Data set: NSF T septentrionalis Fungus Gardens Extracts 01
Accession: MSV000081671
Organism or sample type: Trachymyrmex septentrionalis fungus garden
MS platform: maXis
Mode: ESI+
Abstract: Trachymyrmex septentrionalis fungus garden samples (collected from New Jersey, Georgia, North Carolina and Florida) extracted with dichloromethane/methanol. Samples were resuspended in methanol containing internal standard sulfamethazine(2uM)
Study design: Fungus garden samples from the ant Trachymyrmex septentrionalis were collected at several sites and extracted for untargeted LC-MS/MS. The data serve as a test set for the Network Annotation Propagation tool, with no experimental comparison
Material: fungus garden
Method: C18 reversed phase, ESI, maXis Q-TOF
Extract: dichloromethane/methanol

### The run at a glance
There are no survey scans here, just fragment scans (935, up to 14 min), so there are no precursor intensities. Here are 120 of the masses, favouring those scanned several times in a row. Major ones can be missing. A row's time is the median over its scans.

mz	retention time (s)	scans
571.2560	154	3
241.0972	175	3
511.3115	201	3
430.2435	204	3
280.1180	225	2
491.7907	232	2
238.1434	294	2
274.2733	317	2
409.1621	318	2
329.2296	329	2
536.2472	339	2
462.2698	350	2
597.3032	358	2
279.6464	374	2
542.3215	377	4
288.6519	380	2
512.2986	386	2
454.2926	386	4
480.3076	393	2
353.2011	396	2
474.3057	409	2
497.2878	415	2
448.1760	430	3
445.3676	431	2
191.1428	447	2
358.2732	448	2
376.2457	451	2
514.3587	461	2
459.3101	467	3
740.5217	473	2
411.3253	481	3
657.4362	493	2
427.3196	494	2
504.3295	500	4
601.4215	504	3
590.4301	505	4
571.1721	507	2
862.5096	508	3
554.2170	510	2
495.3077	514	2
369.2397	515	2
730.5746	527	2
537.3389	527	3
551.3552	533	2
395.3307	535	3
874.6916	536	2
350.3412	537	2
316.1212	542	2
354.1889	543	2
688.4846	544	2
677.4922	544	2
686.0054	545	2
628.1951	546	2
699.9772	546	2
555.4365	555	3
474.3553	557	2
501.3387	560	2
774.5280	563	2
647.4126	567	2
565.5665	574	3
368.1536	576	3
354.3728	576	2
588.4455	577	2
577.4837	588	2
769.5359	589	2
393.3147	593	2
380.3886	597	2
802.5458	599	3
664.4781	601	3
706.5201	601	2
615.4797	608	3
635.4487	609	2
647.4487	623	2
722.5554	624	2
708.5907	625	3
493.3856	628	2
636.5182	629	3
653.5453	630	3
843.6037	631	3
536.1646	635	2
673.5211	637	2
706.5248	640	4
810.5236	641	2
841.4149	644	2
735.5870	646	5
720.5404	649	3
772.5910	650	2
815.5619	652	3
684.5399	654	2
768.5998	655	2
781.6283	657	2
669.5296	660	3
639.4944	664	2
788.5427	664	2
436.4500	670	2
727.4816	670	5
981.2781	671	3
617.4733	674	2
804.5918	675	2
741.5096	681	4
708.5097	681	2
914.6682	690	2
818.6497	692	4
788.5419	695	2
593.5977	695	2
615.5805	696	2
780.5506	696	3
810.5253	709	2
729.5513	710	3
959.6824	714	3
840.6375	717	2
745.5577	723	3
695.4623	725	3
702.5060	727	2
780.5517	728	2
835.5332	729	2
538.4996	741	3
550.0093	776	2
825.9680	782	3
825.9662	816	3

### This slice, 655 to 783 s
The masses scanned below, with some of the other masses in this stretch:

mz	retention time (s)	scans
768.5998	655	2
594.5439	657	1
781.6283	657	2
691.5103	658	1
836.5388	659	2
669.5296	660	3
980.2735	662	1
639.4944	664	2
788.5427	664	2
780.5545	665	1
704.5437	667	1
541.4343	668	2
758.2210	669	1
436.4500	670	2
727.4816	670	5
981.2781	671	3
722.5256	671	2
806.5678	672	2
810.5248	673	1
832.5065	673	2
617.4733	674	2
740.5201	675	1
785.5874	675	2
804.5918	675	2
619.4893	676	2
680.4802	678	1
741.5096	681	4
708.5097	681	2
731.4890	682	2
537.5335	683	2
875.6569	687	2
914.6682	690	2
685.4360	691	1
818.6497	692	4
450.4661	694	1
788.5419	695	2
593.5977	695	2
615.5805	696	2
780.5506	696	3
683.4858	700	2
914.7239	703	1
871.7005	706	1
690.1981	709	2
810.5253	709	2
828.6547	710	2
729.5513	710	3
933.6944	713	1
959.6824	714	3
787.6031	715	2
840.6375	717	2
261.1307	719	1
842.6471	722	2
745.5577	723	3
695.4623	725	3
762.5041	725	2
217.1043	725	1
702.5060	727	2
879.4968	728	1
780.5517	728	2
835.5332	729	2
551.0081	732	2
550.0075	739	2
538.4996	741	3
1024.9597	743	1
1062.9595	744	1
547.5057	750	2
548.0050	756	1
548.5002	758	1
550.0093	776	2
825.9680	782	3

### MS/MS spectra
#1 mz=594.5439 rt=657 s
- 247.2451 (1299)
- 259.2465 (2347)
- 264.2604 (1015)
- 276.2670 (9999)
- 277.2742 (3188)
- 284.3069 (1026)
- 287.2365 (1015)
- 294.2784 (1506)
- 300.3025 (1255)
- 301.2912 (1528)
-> Ion formula probably C37H72NO4+.
Annotated peaks: 276.2670 C19H34N+ | 287.2365 C20H31O+ | 294.2784 C19H36NO+

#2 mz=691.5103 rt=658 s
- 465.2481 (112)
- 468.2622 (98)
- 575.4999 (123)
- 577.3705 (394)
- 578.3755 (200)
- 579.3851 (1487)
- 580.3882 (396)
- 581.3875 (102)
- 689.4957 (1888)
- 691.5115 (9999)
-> Tentative formulas, best first: C36H71N2O10+ 0.36. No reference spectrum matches.

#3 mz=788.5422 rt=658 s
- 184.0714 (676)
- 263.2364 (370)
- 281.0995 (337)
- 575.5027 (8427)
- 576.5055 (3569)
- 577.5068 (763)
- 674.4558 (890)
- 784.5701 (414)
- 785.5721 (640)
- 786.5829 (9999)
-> Ion formula C42H79NO10P+; adduct and structure open. A better scan would help confirm this.

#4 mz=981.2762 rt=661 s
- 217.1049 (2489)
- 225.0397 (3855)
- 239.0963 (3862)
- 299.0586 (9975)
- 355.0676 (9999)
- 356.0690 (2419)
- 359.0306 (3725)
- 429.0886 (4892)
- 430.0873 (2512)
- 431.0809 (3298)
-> Reads as siloxane background ion. A better scan would help confirm this.

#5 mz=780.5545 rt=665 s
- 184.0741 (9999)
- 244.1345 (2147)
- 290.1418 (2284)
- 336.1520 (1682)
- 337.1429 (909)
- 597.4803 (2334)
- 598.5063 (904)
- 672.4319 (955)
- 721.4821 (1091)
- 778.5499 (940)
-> C44H79NO8P+; most likely C44H78NO8P as [M+H]+. No structure assigned. Class: Glycerophospholipids.
Annotated peaks: 184.0741 C5H15NO4P+ | 337.1429 C21H21O4+ | 721.4821 C41H70O8P+

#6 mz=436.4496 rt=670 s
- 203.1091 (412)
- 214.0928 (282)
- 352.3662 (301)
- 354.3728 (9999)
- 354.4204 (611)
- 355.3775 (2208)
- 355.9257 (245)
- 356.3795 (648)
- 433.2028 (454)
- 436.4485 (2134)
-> Ion formula C29H58NO+; adduct and structure open. A better scan would help confirm this.
Annotated peaks: 354.3728 C23H48NO+ | 436.4485 precursor
Structure candidates for C29H57NO [M+H]+, most likely first: N-cyclohexyl-N-methyldocosanamide, CCCCCCCCCCCCCCCCCCCCCC(=O)N(C)C1CCCCC1 0.11 | CCCCCCCCCCCCCCCCCCCCCCC(=O)NC1CCCCC1 (in silico) 0.07 | other 0.82

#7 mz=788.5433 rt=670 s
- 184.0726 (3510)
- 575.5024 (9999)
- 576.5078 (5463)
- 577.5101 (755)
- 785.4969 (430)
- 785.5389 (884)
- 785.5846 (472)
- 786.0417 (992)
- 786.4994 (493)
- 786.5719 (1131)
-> Likely the lipid PS 36:2 (C42H78NO10P, [M+H]+).
Annotated peaks: 184.0726 C5H15NO4P+ | 575.5024 C37H67O4+

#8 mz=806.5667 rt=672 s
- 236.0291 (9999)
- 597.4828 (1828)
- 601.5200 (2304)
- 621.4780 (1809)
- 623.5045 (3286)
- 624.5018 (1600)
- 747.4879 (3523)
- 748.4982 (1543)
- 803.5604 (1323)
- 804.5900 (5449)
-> Tentatively the lipid PC O-36:4;O (C44H82NO8P, [M+Na]+).
Annotated peaks: 236.0291 C5H12NNaO6P+ | 601.5200 C39H69O4+ | 623.5045 C41H67O4+ | 748.4982 C41H74NaO8P+•

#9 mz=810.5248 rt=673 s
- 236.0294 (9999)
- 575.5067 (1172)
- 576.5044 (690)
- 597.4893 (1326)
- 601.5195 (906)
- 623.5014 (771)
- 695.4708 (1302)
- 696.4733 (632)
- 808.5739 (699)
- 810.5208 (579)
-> C42H78NNaO10P+; most likely C42H78NO10P as [M+Na]+. No structure assigned. Class: Glycerophospholipids.
Annotated peaks: 236.0294 C5H12NNaO6P+ | 575.5067 C40H65NO+• | 597.4893 C39H65O4+ | 601.5195 C39H69O4+ | 810.5208 precursor

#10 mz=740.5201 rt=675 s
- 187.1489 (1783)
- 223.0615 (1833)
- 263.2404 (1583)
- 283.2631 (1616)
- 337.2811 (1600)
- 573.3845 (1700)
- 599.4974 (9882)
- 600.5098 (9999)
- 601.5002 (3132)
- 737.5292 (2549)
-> Likely the lipid PE 36:4 (C41H74NO8P, [M+H]+).
Annotated peaks: 187.1489 C14H19+ | 223.0615 C14H9NO2+• | 283.2631 C18H35O2+ | 600.5098 C35H71NO4P+

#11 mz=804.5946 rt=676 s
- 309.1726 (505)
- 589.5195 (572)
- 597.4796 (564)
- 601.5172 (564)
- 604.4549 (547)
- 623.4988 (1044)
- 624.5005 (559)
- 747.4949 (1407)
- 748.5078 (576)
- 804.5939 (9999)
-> Losses from the precursor: C8H13NO5 to 601.5172. No formula scored well. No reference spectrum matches.

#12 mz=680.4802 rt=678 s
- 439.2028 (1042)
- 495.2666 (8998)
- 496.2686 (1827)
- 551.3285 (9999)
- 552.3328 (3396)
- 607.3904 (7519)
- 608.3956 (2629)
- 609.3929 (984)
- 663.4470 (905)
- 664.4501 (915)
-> Tentatively Tris(2,4-di-tert-butylphenyl)phosphate, CC(C)(C)c1ccc(OP(=O)(Oc2ccc(C(C)(C)C)cc2C(C)(C)C)Oc2ccc(C(C)(C)C)cc2C(C)(C)C)c(C(C)(C)C)c1 (C42H63O4P, [M+NH4]+). Class: Organic phosphoric acids and derivatives.
Annotated peaks: 439.2028 C26H32O4P+ | 495.2666 C30H40O4P+ | 551.3285 C34H48O4P+ | 607.3904 C38H56O4P+ | 664.4501 C41H63NO4P+
Structure candidates for C42H63O4P [M+NH4]+, most likely first: Tris(2,4-di-tert-butylphenyl)phosphate, CC(C)(C)c1ccc(OP(=O)(Oc2ccc(C(C)(C)C)cc2C(C)(C)C)Oc2ccc(C(C)(C)C)cc2C(C)(C)C)c(C(C)(C)C)c1 0.67 | other 0.33

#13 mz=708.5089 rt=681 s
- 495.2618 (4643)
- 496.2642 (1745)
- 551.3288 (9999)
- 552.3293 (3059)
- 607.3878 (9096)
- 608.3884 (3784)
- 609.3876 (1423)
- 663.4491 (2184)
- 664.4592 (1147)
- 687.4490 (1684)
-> Losses from the precursor: C2H7N to 663.4491. Tentative formulas, best first: C46H66N3O3+ 0.11. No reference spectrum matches.

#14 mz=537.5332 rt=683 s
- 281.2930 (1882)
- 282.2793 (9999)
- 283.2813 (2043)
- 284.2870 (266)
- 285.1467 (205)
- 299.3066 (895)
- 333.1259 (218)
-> Tentatively N-[2-(hexadecanoylamino)ethyl]hexadecanamide, CCCCCCCCCCCCCCCC(=O)NCCNC(=O)CCCCCCCCCCCCCCC or a related isomer (C34H68N2O2, [M+H]+). A better scan would help confirm this.
Annotated peaks: 282.2793 C18H36NO+ | 299.3066 C18H39N2O+

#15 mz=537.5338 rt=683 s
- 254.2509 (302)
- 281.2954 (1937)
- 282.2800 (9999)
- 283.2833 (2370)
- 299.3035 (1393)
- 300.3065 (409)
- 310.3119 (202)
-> Tentatively N-[2-(hexadecanoylamino)ethyl]hexadecanamide, CCCCCCCCCCCCCCCC(=O)NCCNC(=O)CCCCCCCCCCCCCCC or a related isomer (C34H68N2O2, [M+H]+). Class: Fatty Acyls. A better scan would help confirm this.
Annotated peaks: 281.2954 C18H37N2+ | 282.2800 C18H36NO+

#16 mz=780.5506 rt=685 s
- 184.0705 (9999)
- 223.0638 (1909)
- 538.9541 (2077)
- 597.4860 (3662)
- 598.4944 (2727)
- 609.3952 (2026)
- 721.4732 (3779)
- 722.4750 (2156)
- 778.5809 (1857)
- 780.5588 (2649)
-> Ion formula probably C42H80NNaO8P+.
Annotated peaks: 722.4750 C38H70NNaO8P+ | 780.5588 precursor

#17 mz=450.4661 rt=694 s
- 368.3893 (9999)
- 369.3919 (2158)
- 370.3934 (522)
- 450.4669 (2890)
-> C30H60NO+; most likely C30H59NO as [M+H]+. No structure assigned. Class: Fatty Acyls.
Annotated peaks: 368.3893 C24H50NO+ | 450.4669 precursor

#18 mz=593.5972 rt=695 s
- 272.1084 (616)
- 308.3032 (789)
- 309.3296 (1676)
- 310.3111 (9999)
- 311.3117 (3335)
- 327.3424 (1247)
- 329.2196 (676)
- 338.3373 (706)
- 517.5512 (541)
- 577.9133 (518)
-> Tentatively CCCCCCCCCCCCCCCCCC(=O)NCCNC(=O)CCCCCCCCCCCCCCCCC or a related isomer (C38H76N2O2, [M+H]+). A better scan would help confirm this.
Annotated peaks: 310.3111 C20H40NO+

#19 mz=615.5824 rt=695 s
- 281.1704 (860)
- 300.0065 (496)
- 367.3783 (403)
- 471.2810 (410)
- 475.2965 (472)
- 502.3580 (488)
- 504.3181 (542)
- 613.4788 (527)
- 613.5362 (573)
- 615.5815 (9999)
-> Appears at about the same time as scan 18, and together they fit one molecule, C38H76N2O2, as [M+H]+ there and [M+Na]+ here. The ion is then C38H76N2NaO2+.

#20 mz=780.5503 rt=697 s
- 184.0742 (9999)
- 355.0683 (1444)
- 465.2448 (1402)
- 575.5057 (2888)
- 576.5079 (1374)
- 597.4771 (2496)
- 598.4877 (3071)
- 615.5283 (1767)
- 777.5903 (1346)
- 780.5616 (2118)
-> Ion formula probably C42H80NNaO8P+. This ion alone may not settle the call.

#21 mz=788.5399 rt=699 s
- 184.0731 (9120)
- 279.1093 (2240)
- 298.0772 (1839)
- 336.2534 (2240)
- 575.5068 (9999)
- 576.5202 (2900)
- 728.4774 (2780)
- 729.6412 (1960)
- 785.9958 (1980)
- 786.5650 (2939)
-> Ion formula probably C42H79NO10P+. A better scan would help confirm this.
Annotated peaks: 184.0731 C5H15NO4P+ | 279.1093 C14H17NO5+• | 336.2534 C20H34NO3+ | 575.5068 C40H65NO+• | 576.5202 C33H70NO6+

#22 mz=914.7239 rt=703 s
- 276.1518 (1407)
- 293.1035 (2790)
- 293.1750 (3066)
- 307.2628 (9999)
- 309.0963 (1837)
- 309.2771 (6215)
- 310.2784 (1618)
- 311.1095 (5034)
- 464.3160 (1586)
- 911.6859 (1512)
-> Ion formula probably C59H96NO6+.
Annotated peaks: 276.1518 C20H20O+• | 293.1035 C18H15NO3+• | 293.1750 C17H25O4+ | 307.2628 C20H35O2+ | 309.2771 C20H37O2+ | 464.3160 C30H42NO3+

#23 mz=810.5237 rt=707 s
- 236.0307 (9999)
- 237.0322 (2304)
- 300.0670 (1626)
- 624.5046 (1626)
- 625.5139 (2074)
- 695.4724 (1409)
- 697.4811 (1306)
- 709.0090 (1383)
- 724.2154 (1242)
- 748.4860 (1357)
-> Ion formula probably C42H78NNaO10P+.
Annotated peaks: 697.4811 C39H70O8P+ | 748.4860 C40H72NNaO8P+

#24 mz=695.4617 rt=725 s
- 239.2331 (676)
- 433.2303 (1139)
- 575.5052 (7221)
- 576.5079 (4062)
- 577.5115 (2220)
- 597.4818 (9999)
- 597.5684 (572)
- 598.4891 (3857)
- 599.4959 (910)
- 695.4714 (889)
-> Ion formula C37H69NaO8P+; adduct and structure open.

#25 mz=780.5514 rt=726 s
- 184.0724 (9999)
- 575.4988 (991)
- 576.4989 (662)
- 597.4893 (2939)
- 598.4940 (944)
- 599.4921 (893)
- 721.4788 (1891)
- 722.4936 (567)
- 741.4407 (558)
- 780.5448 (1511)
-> Ion formula probably C42H80NNaO8P+. Class: Glycerophospholipids.
Annotated peaks: 575.4988 C35H68NaO4+ | 576.4989 C36H66NO4+ | 597.4893 C39H65O4+ | 721.4788 C39H71NaO8P+ | 780.5448 precursor

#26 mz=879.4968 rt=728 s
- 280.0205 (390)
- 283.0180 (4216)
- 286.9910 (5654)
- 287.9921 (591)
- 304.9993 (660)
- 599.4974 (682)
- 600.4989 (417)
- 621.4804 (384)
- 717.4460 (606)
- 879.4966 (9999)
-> Ion formula probably C45H77NaO13P+. A better scan would help confirm this.

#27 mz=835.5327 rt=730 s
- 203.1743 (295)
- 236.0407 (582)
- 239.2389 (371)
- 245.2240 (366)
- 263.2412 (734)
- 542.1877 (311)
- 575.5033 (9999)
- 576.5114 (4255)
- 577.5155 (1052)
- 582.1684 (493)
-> C43H80O13P+; most likely C43H79O13P as [M+H]+. No structure assigned.
Annotated peaks: 575.5033 C37H67O4+ | 576.5114 C37H68O4+•

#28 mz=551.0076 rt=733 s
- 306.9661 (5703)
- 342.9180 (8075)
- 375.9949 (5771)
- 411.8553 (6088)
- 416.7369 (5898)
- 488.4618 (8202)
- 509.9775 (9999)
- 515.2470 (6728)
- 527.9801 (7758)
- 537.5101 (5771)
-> Reads as inorganic or metal-containing ion.

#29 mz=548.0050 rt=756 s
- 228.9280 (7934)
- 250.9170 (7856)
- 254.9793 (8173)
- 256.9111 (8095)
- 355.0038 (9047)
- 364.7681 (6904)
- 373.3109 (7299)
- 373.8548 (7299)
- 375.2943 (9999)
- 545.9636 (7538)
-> Reads as inorganic or metal-containing ion.

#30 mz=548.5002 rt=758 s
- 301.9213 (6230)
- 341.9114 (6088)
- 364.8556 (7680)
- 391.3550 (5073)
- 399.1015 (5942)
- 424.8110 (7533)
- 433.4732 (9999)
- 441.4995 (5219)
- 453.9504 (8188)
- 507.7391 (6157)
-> Reads as inorganic or metal-containing ion.

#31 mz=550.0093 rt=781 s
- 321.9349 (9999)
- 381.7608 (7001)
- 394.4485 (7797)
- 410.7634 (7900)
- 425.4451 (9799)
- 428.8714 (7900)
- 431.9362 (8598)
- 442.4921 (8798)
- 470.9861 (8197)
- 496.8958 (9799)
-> Reads as inorganic or metal-containing ion.

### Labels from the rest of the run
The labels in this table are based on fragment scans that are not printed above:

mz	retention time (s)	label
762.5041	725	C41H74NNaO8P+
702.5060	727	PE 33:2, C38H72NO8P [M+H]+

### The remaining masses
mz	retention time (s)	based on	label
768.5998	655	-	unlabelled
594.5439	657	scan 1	tentatively C37H72NO4+
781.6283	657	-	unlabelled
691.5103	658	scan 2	unlabelled
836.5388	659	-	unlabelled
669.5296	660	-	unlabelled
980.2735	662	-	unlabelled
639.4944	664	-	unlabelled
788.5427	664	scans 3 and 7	likely PS 36:2, C42H78NO10P [M+H]+
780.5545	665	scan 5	probably C44H78NO8P [M+H]+
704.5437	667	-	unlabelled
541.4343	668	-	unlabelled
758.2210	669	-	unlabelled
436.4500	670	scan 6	probably C29H58NO+
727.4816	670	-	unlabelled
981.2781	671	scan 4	probably a siloxane background ion
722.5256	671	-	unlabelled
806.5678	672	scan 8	tentatively PC O-36:4;O, C44H82NO8P [M+Na]+
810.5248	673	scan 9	probably C42H78NO10P [M+Na]+
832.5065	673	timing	probably [M+2Na-H]+ of the molecule that gives 810.5248 (C42H78NO10P)
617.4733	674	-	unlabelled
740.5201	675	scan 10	likely PE 36:4, C41H74NO8P [M+H]+
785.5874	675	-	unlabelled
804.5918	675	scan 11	unlabelled
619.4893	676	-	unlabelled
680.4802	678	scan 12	tentatively Tris(2,4-di-tert-butylphenyl)phosphate, C42H63O4P [M+NH4]+, usually a lab contaminant
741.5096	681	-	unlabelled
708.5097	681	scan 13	unlabelled
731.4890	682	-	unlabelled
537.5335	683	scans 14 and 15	tentatively N-[2-(hexadecanoylamino)ethyl]hexadecanamide or an isomer, C34H68N2O2 [M+H]+, usually a lab contaminant
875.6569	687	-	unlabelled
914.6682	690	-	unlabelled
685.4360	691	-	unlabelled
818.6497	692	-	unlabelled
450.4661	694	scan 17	probably C30H59NO [M+H]+
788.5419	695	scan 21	tentatively C42H79NO10P+
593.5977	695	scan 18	tentatively CCCCCCCCCCCCCCCCCC(=O)NCCNC(=O)CCCCCCCCCCCCCCCCC or an isomer, C38H76N2O2 [M+H]+, usually a lab contaminant
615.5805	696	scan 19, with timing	probably [M+Na]+ of the molecule that gives 593.5977 (C38H76N2O2), usually a lab contaminant
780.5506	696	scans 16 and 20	tentatively C42H80NNaO8P+
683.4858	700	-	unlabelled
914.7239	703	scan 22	tentatively C59H96NO6+
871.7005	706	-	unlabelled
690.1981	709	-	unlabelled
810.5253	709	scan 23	tentatively C42H78NNaO10P+
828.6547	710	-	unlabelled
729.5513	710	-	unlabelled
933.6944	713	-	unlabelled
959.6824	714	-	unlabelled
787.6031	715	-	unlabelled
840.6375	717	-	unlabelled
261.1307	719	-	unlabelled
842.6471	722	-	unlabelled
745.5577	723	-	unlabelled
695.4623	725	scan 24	probably C37H69NaO8P+
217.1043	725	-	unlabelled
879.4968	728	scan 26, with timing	tentatively C45H77NaO13P+, though it may just be [M+2Na-H]+ of the molecule that gives 835.5332 (C43H79O13P)
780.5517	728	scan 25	tentatively C42H80NNaO8P+
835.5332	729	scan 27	probably C43H79O13P [M+H]+
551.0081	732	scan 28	probably an inorganic or metal-containing ion
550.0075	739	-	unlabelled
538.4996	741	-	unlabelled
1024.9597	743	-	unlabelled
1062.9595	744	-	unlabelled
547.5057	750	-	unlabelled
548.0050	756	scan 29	probably an inorganic or metal-containing ion
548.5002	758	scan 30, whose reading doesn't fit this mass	unlabelled
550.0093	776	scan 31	probably an inorganic or metal-containing ion
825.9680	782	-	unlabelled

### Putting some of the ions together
- At 673 s, 2 masses probably come from one molecule, C42H78NO10P: 810.5248 [M+Na]+ and 832.5065 [M+2Na-H]+.
- At 695 s, 2 masses probably come from one molecule, tentatively CCCCCCCCCCCCCCCCCC(=O)NCCNC(=O)CCCCCCCCCCCCCCCCC or an isomer (C38H76N2O2), usually a lab contaminant: 593.5977 [M+H]+ and 615.5805 [M+Na]+.